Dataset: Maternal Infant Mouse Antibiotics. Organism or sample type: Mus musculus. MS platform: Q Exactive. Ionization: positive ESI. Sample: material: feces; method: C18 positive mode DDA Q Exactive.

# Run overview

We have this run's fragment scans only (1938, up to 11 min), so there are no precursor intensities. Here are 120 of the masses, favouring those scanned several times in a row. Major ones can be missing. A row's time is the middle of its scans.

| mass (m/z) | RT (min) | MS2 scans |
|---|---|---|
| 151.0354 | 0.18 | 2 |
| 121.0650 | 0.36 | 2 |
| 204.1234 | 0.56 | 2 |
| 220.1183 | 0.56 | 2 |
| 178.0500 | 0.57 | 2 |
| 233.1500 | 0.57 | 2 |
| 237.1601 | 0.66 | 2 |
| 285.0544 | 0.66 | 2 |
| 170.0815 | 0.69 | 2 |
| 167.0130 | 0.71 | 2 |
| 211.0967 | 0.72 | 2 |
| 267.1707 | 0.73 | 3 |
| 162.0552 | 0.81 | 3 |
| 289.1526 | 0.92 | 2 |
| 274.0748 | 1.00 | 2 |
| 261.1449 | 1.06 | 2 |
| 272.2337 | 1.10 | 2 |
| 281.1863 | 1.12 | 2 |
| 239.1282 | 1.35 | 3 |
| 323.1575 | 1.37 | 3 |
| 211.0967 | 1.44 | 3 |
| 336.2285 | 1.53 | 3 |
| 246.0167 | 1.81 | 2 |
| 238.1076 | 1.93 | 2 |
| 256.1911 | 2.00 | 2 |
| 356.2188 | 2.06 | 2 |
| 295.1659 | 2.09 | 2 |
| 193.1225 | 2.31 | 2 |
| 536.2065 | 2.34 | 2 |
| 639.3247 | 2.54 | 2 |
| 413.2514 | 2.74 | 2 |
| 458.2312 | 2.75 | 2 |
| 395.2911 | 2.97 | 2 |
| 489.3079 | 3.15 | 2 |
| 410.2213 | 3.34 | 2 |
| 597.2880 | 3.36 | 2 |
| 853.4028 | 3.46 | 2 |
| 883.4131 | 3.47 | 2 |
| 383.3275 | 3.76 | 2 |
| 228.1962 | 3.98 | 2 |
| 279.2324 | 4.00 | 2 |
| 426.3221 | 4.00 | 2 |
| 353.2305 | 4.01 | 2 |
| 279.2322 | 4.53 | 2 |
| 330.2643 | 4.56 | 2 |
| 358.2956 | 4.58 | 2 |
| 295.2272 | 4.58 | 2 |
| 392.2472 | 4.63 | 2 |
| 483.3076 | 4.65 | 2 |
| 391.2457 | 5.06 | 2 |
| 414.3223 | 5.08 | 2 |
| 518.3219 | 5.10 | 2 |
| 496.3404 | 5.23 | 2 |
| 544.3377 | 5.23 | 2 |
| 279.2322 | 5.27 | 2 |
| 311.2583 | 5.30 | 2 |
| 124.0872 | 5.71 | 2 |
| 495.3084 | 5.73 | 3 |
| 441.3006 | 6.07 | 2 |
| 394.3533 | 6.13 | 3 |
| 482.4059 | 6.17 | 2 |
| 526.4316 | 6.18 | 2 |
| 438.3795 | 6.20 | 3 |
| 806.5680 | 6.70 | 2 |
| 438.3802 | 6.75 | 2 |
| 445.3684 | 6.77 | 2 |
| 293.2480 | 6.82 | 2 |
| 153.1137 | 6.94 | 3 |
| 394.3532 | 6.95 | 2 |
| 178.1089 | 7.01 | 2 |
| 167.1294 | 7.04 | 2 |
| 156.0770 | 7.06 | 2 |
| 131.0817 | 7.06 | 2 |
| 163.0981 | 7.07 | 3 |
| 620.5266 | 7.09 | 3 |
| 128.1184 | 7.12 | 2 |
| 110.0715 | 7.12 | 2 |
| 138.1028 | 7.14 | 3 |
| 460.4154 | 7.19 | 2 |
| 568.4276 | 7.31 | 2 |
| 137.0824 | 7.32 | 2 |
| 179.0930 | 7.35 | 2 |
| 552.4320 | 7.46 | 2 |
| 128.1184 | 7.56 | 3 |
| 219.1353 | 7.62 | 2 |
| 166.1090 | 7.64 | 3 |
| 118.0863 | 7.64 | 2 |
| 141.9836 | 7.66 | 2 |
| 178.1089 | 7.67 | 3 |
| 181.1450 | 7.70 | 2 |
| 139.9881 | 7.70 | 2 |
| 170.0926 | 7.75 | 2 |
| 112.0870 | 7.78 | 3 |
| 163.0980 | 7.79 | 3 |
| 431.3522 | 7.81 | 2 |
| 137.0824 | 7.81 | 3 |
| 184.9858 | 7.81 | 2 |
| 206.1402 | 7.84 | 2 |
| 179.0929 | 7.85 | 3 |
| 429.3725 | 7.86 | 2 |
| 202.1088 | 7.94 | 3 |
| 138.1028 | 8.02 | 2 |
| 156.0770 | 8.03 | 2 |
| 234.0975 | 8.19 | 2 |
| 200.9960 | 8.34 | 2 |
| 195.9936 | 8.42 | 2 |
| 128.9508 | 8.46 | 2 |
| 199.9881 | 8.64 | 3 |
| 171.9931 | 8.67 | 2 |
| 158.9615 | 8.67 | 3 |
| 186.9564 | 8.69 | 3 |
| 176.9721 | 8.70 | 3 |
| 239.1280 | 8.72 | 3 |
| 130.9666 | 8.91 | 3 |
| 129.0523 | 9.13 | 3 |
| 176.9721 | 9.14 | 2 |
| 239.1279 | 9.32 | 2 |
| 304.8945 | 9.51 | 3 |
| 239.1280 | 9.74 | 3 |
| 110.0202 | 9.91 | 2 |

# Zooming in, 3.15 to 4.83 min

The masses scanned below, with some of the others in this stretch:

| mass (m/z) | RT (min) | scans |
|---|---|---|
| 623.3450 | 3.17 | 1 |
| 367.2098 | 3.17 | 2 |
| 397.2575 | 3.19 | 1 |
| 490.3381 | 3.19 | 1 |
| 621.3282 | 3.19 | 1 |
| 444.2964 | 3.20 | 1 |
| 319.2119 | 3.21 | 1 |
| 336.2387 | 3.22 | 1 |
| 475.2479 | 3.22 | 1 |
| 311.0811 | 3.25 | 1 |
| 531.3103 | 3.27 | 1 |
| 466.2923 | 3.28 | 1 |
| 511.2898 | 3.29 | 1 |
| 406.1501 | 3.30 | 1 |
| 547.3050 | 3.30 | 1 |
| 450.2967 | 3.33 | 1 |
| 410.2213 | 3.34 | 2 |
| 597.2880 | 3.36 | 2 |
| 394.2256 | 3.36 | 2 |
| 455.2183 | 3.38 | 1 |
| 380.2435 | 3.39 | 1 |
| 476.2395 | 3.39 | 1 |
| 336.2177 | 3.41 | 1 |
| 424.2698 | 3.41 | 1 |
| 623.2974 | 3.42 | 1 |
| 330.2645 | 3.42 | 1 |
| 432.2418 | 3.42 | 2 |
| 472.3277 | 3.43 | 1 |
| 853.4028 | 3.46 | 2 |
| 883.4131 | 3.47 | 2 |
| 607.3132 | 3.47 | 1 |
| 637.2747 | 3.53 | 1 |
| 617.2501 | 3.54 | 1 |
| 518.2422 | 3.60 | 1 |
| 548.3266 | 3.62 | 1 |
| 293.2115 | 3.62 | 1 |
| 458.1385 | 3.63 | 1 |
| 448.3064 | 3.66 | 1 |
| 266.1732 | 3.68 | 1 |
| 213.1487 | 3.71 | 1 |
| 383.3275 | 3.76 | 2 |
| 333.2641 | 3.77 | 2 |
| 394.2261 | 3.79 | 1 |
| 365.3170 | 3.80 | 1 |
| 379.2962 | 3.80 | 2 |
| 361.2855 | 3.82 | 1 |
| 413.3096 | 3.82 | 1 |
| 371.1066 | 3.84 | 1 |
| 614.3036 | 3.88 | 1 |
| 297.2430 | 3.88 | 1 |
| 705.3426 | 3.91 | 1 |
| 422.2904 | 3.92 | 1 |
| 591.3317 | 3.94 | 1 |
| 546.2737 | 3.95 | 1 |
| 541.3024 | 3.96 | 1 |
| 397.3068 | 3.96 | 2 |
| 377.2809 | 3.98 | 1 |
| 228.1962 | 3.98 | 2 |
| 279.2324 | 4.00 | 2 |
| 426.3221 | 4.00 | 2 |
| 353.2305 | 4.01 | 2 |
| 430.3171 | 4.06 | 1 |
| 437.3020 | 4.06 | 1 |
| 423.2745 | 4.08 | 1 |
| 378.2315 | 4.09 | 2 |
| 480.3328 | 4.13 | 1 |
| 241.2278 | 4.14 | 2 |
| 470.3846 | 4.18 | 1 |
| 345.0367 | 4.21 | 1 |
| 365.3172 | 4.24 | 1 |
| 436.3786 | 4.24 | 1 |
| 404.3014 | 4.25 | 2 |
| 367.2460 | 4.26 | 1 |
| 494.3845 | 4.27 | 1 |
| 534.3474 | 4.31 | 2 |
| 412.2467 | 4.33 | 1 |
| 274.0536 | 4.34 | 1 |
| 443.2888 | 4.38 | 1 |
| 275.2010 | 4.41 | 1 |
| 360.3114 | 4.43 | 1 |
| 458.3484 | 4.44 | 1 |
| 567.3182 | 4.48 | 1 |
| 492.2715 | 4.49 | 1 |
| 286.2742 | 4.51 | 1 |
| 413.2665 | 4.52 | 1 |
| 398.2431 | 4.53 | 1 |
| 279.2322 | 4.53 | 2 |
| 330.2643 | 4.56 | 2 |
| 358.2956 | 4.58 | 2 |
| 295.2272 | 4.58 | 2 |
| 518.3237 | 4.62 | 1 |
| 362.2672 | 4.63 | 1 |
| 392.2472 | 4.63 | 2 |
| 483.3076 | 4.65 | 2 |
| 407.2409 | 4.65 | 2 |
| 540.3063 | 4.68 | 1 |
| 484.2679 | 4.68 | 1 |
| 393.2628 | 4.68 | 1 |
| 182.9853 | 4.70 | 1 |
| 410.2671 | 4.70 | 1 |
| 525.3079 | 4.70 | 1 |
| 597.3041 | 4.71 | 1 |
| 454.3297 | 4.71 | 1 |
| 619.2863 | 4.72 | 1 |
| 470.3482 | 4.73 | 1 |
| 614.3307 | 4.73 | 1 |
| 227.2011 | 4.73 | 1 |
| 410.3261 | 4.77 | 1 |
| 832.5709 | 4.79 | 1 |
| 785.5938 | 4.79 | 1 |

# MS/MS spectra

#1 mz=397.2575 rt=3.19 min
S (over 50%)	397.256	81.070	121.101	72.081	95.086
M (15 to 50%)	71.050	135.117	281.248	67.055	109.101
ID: Low-mass fragments fit 135.117 C10H15+, 121.101 C9H13+, 109.101 C8H13+, 95.086 C7H11+, 81.070 C6H9+, 72.081 C4H10N+, 71.050 C4H7O+, 67.055 C5H7+.

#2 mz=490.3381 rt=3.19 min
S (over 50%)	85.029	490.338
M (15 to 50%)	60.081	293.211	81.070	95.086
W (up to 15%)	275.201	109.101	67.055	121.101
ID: Tentatively the lipid CAR 18:1;O4 (C25H47NO8, [M+H]+). Estimated probability 0.88.
Peak formulas, by exact mass: 490.338 precursor; 121.101 C9H13+; 109.101 C8H13+; 95.086 C7H11+; 85.029 C4H5O2+; 81.070 C6H9+; 67.055 C5H7+; 60.081 C3H10N+

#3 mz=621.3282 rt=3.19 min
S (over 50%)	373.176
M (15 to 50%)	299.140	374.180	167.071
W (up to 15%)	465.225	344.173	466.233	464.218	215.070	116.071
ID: Tentative composition C34H45N4O7+. A better scan would help confirm this. Estimated probability 0.73.
Peak formulas, by exact mass: 465.225 C26H31N3O5+•; 464.218 C26H30N3O5+; 373.176 C20H25N2O5+; 344.173 C19H24N2O4+•; 299.140 C17H19N2O3+; 215.070 C13H11O3+; 167.071 C9H11O3+; 116.071 C5H10NO2+

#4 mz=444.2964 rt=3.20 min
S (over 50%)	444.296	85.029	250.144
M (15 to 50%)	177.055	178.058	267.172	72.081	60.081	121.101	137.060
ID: C23H42NO7+; most likely C23H41NO7 as [M+H]+. No structure assigned. A better scan would help confirm this. Estimated probability 0.71.
Peak formulas, by exact mass: 444.296 precursor; 177.055 C10H9O3+; 137.060 C8H9O2+; 121.101 C9H13+; 85.029 C4H5O2+; 72.081 C4H10N+; 60.081 C3H10N+

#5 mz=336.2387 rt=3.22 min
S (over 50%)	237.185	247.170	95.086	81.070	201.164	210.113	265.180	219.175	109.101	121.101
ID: C16H34NO6+; most likely C16H30O6 as [M+NH4]+. No structure assigned. Estimated probability 0.91. Class: Fatty Acyls.
Structure candidates for C16H30O6 [M+NH4]+, most likely first: 7,8-dihydroxyhexadecanedioic acid, O=C(O)CCCCCCCC(O)C(O)CCCCCC(=O)O, p=14%; something else, p=86%
Peak formulas, by exact mass: 265.180 C16H25O3+; 247.170 C16H23O2+; 237.185 C15H25O2+; 219.175 C15H23O+; 201.164 C15H21+; 121.101 C9H13+; 109.101 C8H13+; 95.086 C7H11+; 81.070 C6H9+

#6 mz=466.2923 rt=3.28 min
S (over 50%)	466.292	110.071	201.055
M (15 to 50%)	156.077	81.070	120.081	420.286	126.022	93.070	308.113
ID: Mass differences fit CH2O2 to 420.286. Candidate ion formulas, none certain: C24H40N3O6+, score 0.61. Top candidate: [M+H]+ of C24H39N3O6. Assuming C24H40N3O6+: assigned product ions: 420.286 C23H38N3O4+, 308.113 C15H18NO6+, 201.055 C12H9O3+, 156.077 C6H10N3O2+, 120.081 C8H10N+, 110.071 C5H8N3+, 93.070 C7H9+, 81.070 C6H9+.

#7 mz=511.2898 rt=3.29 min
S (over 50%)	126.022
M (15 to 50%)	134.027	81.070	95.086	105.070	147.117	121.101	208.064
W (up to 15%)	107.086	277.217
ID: C26H40N4NaO5+; most likely C26H40N4O5 as [M+Na]+. No structure assigned. Estimated probability 0.91. Class: Polypeptides. This ion alone may not settle the call.
Peak formulas, by exact mass: 277.217 C18H29O2+; 208.064 C13H8N2O+•; 147.117 C11H15+; 121.101 C9H13+; 107.086 C8H11+; 105.070 C8H9+; 95.086 C7H11+; 81.070 C6H9+

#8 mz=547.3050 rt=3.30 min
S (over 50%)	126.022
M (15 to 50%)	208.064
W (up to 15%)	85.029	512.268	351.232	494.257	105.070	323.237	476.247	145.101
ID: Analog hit: taurohyocholic acid | CC(CCC(=O)NCCS(=O)(=O)O)C1CCC2C3C(O)C(O)C4CC(O)CCC4(C)C3CCC12C | [M+NH4]+ | delta +13.9793 | +O -H2. Formula C26H43NO8S, [M+NH4]+. The scaffold is a hypothesis.
Peak formulas, by exact mass: 208.064 C7H14NO4S+; 145.101 C11H13+; 126.022 C2H8NO3S+; 105.070 C8H9+

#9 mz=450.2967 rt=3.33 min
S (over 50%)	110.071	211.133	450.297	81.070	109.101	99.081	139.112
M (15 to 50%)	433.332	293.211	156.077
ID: Tentative composition C24H40N3O5+. This ion alone may not settle the call. Estimated probability 0.71.
Peak formulas, by exact mass: 450.297 precursor; 293.211 C18H29O3+; 211.133 C12H19O3+; 156.077 C6H10N3O2+; 139.112 C9H15O+; 110.071 C5H8N3+; 109.101 C8H13+; 99.081 C6H11O+; 81.070 C6H9+

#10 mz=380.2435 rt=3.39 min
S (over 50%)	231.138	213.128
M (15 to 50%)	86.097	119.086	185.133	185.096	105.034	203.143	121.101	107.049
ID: The ion is C21H34NO5+. Estimated probability 1.00.
Peak formulas, by exact mass: 231.138 C15H19O2+; 203.143 C14H19O+; 185.133 C14H17+; 185.096 C13H13O+; 121.101 C9H13+; 119.086 C9H11+; 107.049 C7H7O+; 105.034 C7H5O+; 86.097 C5H12N+

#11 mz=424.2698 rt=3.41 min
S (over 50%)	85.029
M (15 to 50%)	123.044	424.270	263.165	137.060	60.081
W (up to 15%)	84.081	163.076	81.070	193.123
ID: Lipid: CAR 16:4;O2 (C23H37NO6, [M+H]+).
Peak formulas, by exact mass: 424.270 precursor; 263.165 C16H23O3+; 193.123 C12H17O2+; 163.076 C10H11O2+; 137.060 C8H9O2+; 123.044 C7H7O2+; 85.029 C4H5O2+; 84.081 C5H10N+; 81.070 C6H9+; 60.081 C3H10N+

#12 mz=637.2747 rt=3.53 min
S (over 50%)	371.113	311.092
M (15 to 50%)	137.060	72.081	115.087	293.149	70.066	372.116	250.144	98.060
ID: Low-mass fragments fit 137.060 C8H9O2+, 115.087 C5H11N2O+, 98.060 C5H8NO+, 72.081 C4H10N+, 70.066 C4H8N+. Often a marker: 70.066 (proline immonium); isomers are possible.

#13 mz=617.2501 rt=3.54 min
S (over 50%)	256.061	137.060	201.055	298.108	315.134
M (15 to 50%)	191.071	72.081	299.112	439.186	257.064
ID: Low-mass fragments fit 137.060 C8H9O2+, 72.081 C4H10N+.

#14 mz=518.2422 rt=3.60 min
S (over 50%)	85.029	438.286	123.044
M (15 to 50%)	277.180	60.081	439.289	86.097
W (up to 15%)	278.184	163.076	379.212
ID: C24H40NO9S+; most likely C24H39NO9S as [M+H]+. No structure assigned. Estimated probability 0.90. Class: Fatty Acyls.
Structure candidates for C24H39NO9S [M+H]+, most likely first: C[N+](C)(C)CC(CC(=O)[O-])OC(=O)CCCCCCCCCCc1cc(O)cc(OS(=O)(=O)O)c1 (in silico), p=16%; something else, p=84%
Peak formulas, by exact mass: 438.286 C24H40NO6+ (SO3 lost); 379.212 C21H31O6+; 277.180 C17H25O3+; 163.076 C10H11O2+; 123.044 C7H7O2+; 86.097 C5H12N+; 85.029 C4H5O2+; 60.081 C3H10N+

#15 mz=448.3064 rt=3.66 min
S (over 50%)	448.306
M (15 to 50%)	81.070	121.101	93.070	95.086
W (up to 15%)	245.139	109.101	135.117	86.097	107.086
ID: Tentative composition C26H42NO5+. Estimated probability 0.83.
Peak formulas, by exact mass: 448.306 precursor; 245.139 C12H21O5+; 135.117 C10H15+; 121.101 C9H13+; 109.101 C8H13+; 107.086 C8H11+; 95.086 C7H11+; 93.070 C7H9+; 86.097 C5H12N+; 81.070 C6H9+

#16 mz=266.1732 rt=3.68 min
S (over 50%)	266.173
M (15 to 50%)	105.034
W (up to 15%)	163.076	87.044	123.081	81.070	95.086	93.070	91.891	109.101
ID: The ion is C13H25NNaO3+. This ion alone may not settle the call. Estimated probability 0.97.
Peak formulas, by exact mass: 266.173 precursor; 123.081 C8H11O+; 109.101 C8H13+; 105.034 C7H5O+; 95.086 C7H11+; 93.070 C7H9+; 87.044 C4H7O2+; 81.070 C6H9+

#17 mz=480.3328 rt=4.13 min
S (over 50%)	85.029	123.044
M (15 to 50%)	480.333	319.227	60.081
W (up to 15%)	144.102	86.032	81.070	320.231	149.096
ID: acylcarnitine; CAR 20:4;O2; C27H45NO6; [M+H]+.
Peak formulas, by exact mass: 480.333 precursor; 319.227 C20H31O3+; 149.096 C10H13O+; 144.102 C7H14NO2+; 123.044 C7H7O2+; 85.029 C4H5O2+; 81.070 C6H9+; 60.081 C3H10N+

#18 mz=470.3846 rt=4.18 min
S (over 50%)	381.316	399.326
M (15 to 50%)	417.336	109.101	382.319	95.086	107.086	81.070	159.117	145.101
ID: C27H52NO5+; most likely C27H48O5 as [M+NH4]+. No structure assigned. Estimated probability 0.98. Class: Steroids and steroid derivatives.
Structure candidates for C27H48O5 [M+NH4]+, most likely first: 5beta-Bufol, CC(CCCC(C)(O)CO)C1CCC2C3C(O)CC4CC(O)CCC4(C)C3CC(O)C12C, p=14%; 5b-Cholestane-3a,7a,12a,24,25-pentol, CC(CCC(O)C(C)(C)O)C1CCC2C3C(O)CC4CC(O)CCC4(C)C3CC(O)C12C, p=8%; 5b-Cholestane-3a,7a,12a,23R,25-pentol, CC(CC(O)CC(C)(C)O)C1CCC2C3C(O)CC4CC(O)CCC4(C)C3CC(O)C12C, p=5%; 5beta-cholestane-3alpha,7alpha,12alpha,24,26-pentol, CC(CO)C(O)CCC(C)C1CCC2C3C(O)CC4CC(O)CCC4(C)C3CC(O)C12C, p=4%; something else, p=69%
Peak formulas, by exact mass: 417.336 C27H45O3+ (2 H2O + NH3 lost); 399.326 C27H43O2+; 381.316 C27H41O+; 159.117 C12H15+; 145.101 C11H13+; 109.101 C8H13+; 107.086 C8H11+; 95.086 C7H11+; 81.070 C6H9+

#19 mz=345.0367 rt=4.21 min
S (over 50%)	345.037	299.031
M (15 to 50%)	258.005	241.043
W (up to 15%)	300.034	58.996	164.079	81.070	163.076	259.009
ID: C16H13N2O3S2+; most likely C16H12N2O3S2 as [M+H]+. No structure assigned. Estimated probability 0.89.
Structure candidates for C16H12N2O3S2 [M+H]+, most likely first: O=C(O)C1CSC(C2=NC3=CC(C=c4cc(O)ccc4=C3)S2)=N1, p=8%; COc1ccc2c(ccc3nc(C4=NC(C(=O)O)CS4)sc32)c1 (in silico), p=5%; something else, p=87%
Peak formulas, by exact mass: 345.037 precursor; 299.031 C15H11N2OS2+ (CH2O2 lost); 258.005 C13H8NOS2+ (C3H5NO2 lost); 241.043 C13H9N2OS+; 58.996 C2H3S+

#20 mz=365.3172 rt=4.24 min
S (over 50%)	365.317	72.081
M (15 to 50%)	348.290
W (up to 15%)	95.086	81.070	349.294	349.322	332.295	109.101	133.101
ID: The ion is C22H41N2O2+. Estimated probability 0.99.
Peak formulas, by exact mass: 365.317 precursor; 348.290 C22H38NO2+ (NH3 lost); 133.101 C10H13+; 109.101 C8H13+; 95.086 C7H11+; 81.070 C6H9+; 72.081 C4H10N+

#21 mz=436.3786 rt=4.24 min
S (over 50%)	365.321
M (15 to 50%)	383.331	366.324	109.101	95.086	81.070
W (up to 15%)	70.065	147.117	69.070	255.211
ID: The ion is C27H50NO3+. Estimated probability 1.00. Class: Steroids and steroid derivatives.
Structure candidates for C27H46O3 [M+NH4]+, most likely first: CC(C)=CCCC(C)C1CCC2C3C(O)CC4CC(O)CCC4(C)C3CC(O)C12C, p=16%; something else, p=84%
Peak formulas, by exact mass: 383.331 C27H43O+ (2 H2O + NH3 lost); 365.321 C27H41+; 147.117 C11H15+; 109.101 C8H13+; 95.086 C7H11+; 81.070 C6H9+; 69.070 C5H9+

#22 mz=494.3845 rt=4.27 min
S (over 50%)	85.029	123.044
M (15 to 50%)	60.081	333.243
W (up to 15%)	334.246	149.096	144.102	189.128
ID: Lipid: CAR 22:3;O (C29H51NO5, [M+H]+).
Peak formulas, by exact mass: 333.243 C21H33O3+; 189.128 C13H17O+; 149.096 C10H13O+; 144.102 C7H14NO2+; 123.044 C7H7O2+; 85.029 C4H5O2+; 60.081 C3H10N+

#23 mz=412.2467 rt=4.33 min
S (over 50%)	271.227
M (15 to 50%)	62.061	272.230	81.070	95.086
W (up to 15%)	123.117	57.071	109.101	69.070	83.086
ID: Level 3: LPE 13:0 | C18H38NO7P | [M+H]+.
Peak formulas, by exact mass: 271.227 C16H31O3+; 123.117 C9H15+; 109.101 C8H13+; 95.086 C7H11+; 83.086 C6H11+; 81.070 C6H9+; 69.070 C5H9+; 62.061 C2H8NO+; 57.071 C4H9+

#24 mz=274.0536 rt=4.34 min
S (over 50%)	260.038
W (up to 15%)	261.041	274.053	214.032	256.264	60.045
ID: C14H12NO3S+; most likely C14H11NO3S as [M+H]+. No structure assigned. Estimated probability 0.94.
Peak formulas, by exact mass: 274.053 precursor; 260.038 C13H10NO3S+ (CH2 lost); 214.032 C12H8NOS+ (C2H4O2 lost); 60.045 C2H6NO+

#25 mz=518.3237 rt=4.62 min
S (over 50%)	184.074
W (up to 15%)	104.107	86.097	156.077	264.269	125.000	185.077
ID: lysophosphatidylcholine; LPC 18:3; C26H48NO7P; [M+H]+.
Peak formulas, by exact mass: 264.269 C18H34N+; 184.074 C5H15NO4P+; 125.000 C2H6O4P+; 104.107 C5H14NO+; 86.097 C5H12N+

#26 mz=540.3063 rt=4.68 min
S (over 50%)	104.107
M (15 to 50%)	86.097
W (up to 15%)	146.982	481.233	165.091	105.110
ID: Appears at about the same time as scan 25, and together they fit one molecule, C26H48NO7P, as [M+H]+ there and [M+Na]+ here. Tentatively the lipid LPC 18:3 (C26H48NO7P, [M+Na]+). Estimated probability 0.56.
Peak formulas, by exact mass: 481.233 C23H39NaO7P+ (C3H9N lost); 165.091 C10H13O2+; 146.982 C2H5NaO4P+; 104.107 C5H14NO+; 86.097 C5H12N+

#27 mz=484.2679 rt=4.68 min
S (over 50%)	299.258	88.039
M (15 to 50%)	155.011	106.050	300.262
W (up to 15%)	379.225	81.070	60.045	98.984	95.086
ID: Tentatively the lipid LPS 15:0 (C21H42NO9P, [M+H]+). Estimated probability 0.60.
Peak formulas, by exact mass: 379.225 C18H36O6P+; 299.258 C18H35O3+; 155.011 C3H8O5P+; 106.050 C3H8NO3+; 98.984 H4O4P+; 95.086 C7H11+; 88.039 C3H6NO2+; 81.070 C6H9+; 60.045 C2H6NO+

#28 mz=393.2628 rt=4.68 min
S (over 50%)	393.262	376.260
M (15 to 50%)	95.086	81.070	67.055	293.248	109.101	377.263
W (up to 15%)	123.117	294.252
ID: Tentative composition C21H38NaO5+. This ion alone may not settle the call. Estimated probability 0.59.
Peak formulas, by exact mass: 393.262 precursor; 293.248 C19H33O2+; 123.117 C9H15+; 109.101 C8H13+; 95.086 C7H11+; 81.070 C6H9+; 67.055 C5H7+

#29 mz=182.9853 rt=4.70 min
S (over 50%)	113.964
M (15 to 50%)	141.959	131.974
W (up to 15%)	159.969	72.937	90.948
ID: Likely inorganic or metal-containing ion. Estimated probability 0.80.

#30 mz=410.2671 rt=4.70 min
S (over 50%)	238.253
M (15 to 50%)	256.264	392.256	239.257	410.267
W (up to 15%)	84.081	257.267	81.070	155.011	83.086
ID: Lipid LPE O-14:1 (C19H40NO6P, [M+H]+); chains and positions are not fixed. Estimated probability 0.92.
Peak formulas, by exact mass: 410.267 precursor; 392.256 C19H39NO5P+ (H2O lost); 256.264 C16H34NO+; 238.253 C16H32N+; 155.011 C3H8O5P+; 84.081 C5H10N+; 83.086 C6H11+; 81.070 C6H9+

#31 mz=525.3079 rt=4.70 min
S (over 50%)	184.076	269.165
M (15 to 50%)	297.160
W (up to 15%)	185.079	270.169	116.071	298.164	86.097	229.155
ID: Low-mass fragments fit 116.071 C5H10NO2+, 86.097 C5H12N+. Candidate ion formulas, none certain: C29H41N4O5+, score 0.37.

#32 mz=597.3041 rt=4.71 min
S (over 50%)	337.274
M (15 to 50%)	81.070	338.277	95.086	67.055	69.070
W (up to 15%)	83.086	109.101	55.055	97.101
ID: Tentatively the lipid LPI 18:2 (C27H49O12P, [M+H]+). Estimated probability 0.64.
Peak formulas, by exact mass: 337.274 C21H37O3+; 109.101 C8H13+; 97.101 C7H13+; 95.086 C7H11+; 83.086 C6H11+; 81.070 C6H9+; 69.070 C5H9+; 67.055 C5H7+; 55.055 C4H7+

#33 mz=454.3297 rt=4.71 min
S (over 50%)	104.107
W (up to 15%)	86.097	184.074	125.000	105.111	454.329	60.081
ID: Probably LPC O-14:0, C22H48NO6P, as [M+H]+. Estimated probability 0.78.
Peak formulas, by exact mass: 454.329 precursor; 184.074 C5H15NO4P+; 125.000 C2H6O4P+; 104.107 C5H14NO+; 86.097 C5H12N+; 60.081 C3H10N+

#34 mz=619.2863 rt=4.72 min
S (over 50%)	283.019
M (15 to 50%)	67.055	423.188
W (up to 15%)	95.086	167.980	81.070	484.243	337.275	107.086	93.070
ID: Appears at about the same time as scan 32, and the two masses fit one molecule, C27H49O12P, as [M+H]+ there and [M+Na]+ here. Tentatively the lipid LPI 18:2 (C27H49O12P, [M+Na]+). This ion alone may not settle the call. Estimated probability 0.53.
Peak formulas, by exact mass: 283.019 C6H13NaO9P+; 107.086 C8H11+; 95.086 C7H11+; 93.070 C7H9+; 81.070 C6H9+; 67.055 C5H7+

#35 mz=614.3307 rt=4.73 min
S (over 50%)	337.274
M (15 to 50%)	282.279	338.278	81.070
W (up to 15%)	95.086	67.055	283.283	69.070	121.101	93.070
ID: Appears at about the same time as scan 32, and together they fit one molecule, C27H49O12P, as [M+H]+ there and [M+NH4]+ here. The ion is then C27H53NO12P+.
Peak formulas, by exact mass: 337.274 C21H37O3+; 282.279 C18H36NO+; 121.101 C9H13+; 95.086 C7H11+; 93.070 C7H9+; 81.070 C6H9+; 69.070 C5H9+; 67.055 C5H7+

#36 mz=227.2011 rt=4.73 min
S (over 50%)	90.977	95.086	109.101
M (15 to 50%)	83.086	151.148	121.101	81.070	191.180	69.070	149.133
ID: C14H27O2+; most likely C14H26O2 as [M+H]+. No structure assigned. Estimated probability 0.95.
Peak formulas, by exact mass: 191.180 C14H23+ (2 H2O lost); 151.148 C11H19+ (C3H8O2 lost); 149.133 C11H17+; 121.101 C9H13+; 109.101 C8H13+; 95.086 C7H11+; 83.086 C6H11+; 81.070 C6H9+; 69.070 C5H9+

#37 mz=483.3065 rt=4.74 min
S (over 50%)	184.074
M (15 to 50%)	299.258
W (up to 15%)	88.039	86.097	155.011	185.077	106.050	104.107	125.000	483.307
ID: Low-mass fragments fit 106.050 C3H8NO3+, 104.107 C5H14NO+, 88.039 C3H6NO2+, 86.097 C5H12N+.

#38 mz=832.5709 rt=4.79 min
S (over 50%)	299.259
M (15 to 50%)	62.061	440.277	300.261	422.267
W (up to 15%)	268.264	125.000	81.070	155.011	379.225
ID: Low-mass fragments fit 81.070 C6H9+, 62.061 C2H8NO+.

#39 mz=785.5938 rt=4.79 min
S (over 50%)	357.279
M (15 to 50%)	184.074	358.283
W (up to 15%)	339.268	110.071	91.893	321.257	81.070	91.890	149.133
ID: [2M+H]+ of C24H40O4. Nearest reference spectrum Deoxycholic acid, CC(CCC(=O)O)C1CCC2C3CCC4CC(O)CCC4(C)C3CC(O)C12C; the fit is partial, so an isomer is as likely. Ambiguous: ChenoDeoxyCholic acid (CC(CCC(=O)O)C1CCC2C3C(O)CC4CC(O)CCC4(C)C3CCC12C) fits too. Compound class: Steroids and steroid derivatives.
Peak formulas, by exact mass: 357.279 C24H37O2+; 321.257 C24H33+; 149.133 C11H17+; 81.070 C6H9+

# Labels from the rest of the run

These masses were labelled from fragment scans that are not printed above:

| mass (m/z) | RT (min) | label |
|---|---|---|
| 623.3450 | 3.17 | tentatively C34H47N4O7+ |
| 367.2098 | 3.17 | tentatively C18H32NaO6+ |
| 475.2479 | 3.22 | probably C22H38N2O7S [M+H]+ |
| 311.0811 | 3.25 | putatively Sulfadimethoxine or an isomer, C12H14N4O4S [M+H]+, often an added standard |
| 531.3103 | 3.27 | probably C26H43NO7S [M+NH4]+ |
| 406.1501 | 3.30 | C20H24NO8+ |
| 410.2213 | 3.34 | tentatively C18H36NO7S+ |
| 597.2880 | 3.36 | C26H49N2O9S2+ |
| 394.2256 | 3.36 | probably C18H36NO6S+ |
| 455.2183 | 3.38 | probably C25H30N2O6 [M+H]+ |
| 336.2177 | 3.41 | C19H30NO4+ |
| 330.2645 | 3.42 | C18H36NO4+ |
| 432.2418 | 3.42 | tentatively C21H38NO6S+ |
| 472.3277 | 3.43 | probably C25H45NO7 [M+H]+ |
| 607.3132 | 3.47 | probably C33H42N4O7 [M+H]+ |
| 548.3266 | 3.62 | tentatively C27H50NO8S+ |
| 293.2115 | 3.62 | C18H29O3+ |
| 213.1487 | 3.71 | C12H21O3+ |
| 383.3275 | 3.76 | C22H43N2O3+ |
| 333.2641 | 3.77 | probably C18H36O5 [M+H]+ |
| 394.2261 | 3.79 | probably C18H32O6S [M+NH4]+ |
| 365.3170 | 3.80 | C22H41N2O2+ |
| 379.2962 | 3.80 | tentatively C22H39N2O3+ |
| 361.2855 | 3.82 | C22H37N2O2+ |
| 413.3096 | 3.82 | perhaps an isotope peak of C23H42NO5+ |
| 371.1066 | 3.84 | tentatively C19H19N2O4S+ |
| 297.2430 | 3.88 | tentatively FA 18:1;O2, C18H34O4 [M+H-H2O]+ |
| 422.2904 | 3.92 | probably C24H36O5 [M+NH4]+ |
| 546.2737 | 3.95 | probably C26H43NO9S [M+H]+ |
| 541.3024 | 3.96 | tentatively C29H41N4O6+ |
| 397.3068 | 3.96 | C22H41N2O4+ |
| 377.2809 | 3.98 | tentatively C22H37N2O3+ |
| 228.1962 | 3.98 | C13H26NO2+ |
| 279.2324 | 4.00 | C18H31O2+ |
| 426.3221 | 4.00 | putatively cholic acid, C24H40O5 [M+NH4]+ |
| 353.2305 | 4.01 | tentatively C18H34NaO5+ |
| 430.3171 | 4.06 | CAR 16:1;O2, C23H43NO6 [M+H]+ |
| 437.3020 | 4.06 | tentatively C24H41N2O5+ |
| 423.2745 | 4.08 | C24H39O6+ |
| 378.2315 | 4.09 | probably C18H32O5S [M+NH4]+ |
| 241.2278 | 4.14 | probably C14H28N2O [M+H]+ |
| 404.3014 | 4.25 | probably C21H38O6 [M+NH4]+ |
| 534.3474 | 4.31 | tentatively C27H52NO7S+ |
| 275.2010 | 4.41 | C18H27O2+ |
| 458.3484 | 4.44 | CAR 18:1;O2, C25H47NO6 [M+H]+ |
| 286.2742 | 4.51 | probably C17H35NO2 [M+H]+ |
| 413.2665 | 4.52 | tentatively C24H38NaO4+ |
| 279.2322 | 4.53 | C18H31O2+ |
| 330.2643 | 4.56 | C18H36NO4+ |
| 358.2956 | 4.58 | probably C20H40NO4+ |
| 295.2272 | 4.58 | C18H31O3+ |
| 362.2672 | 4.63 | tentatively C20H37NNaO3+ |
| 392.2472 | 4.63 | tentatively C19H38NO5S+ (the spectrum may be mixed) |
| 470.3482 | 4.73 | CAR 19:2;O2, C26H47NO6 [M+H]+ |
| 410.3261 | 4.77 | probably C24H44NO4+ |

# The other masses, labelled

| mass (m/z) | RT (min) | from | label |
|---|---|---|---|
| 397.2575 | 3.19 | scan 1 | not assigned |
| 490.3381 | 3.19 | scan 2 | tentatively CAR 18:1;O4, C25H47NO8 [M+H]+ |
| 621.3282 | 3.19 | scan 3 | tentatively C34H45N4O7+ |
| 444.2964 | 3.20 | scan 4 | probably C23H41NO7 [M+H]+ |
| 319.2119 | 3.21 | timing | probably [M+H]+ of the molecule that gives 336.2387 (C16H30O6) |
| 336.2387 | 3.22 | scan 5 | probably C16H30O6 [M+NH4]+ |
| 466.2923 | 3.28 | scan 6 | not assigned |
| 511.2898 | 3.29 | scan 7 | probably C26H40N4O5 [M+Na]+ |
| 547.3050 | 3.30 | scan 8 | probably C26H43NO8S [M+NH4]+ |
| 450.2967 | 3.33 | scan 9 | tentatively C24H40N3O5+ |
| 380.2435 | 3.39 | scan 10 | C21H34NO5+ |
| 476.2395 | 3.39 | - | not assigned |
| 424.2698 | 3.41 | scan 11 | CAR 16:4;O2, C23H37NO6 [M+H]+ |
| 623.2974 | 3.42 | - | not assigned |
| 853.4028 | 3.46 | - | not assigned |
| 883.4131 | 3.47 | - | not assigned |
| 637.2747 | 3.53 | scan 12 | not assigned |
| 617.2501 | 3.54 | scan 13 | not assigned |
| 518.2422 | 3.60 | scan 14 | probably C24H39NO9S [M+H]+ |
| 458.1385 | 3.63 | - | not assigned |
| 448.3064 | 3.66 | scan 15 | tentatively C26H42NO5+ |
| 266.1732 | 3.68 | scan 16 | probably C13H25NNaO3+ |
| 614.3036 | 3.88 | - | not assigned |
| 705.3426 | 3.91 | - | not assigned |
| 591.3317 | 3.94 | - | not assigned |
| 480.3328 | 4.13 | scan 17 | CAR 20:4;O2, C27H45NO6 [M+H]+ |
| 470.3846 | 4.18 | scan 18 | probably C27H48O5 [M+NH4]+ |
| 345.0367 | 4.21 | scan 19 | probably C16H12N2O3S2 [M+H]+ |
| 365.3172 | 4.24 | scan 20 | C22H41N2O2+ |
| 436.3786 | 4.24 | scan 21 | C27H50NO3+ |
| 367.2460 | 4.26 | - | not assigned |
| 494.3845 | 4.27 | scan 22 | CAR 22:3;O, C29H51NO5 [M+H]+ |
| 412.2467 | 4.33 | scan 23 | LPE 13:0, C18H38NO7P [M+H]+ |
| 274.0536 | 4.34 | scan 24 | probably C14H11NO3S [M+H]+ |
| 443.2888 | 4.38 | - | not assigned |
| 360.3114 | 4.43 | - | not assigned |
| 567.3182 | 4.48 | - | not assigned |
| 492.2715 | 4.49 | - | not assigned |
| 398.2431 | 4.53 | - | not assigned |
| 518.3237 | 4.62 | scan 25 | LPC 18:3, C26H48NO7P [M+H]+ |
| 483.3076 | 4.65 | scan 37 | not assigned |
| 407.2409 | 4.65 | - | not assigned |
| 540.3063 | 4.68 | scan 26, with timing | probably [M+Na]+ of the molecule that gives 518.3237 (LPC 18:3) |
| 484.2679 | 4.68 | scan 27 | tentatively LPS 15:0, C21H42NO9P [M+H]+ |
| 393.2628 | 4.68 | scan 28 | tentatively C21H38NaO5+ |
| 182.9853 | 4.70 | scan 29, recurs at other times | probably an inorganic or metal-containing ion (perhaps background, or a peak's tail) |
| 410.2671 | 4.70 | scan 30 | LPE O-14:1, C19H40NO6P [M+H]+ |
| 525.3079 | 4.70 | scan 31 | not assigned |
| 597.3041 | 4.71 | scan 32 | tentatively LPI 18:2, C27H49O12P [M+H]+ |
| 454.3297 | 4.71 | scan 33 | likely LPC O-14:0, C22H48NO6P [M+H]+ |
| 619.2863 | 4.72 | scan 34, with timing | probably [M+Na]+ of the molecule that gives 597.3041 (tentatively LPI 18:2) |
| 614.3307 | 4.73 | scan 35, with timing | probably [M+NH4]+ of the molecule that gives 597.3041 (tentatively LPI 18:2) |
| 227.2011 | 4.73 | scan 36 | probably C14H26O2 [M+H]+ |
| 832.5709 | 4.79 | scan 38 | not assigned |
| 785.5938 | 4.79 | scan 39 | tentatively Deoxycholic acid or an isomer, C24H40O4 [2M+H]+ |

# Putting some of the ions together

- At 3.22 min, 2 masses probably come from one molecule, C16H30O6: 336.2387 [M+NH4]+ and 319.2119 [M+H]+.
- At 4.62 min, 2 masses probably come from one molecule, LPC 18:3 (C26H48NO7P): 518.3237 [M+H]+ and 540.3063 [M+Na]+.
- At 4.71 min, 3 masses probably come from one molecule, tentatively LPI 18:2 (C27H49O12P): 597.3041 [M+H]+, 619.2863 [M+Na]+ and 614.3307 [M+NH4]+.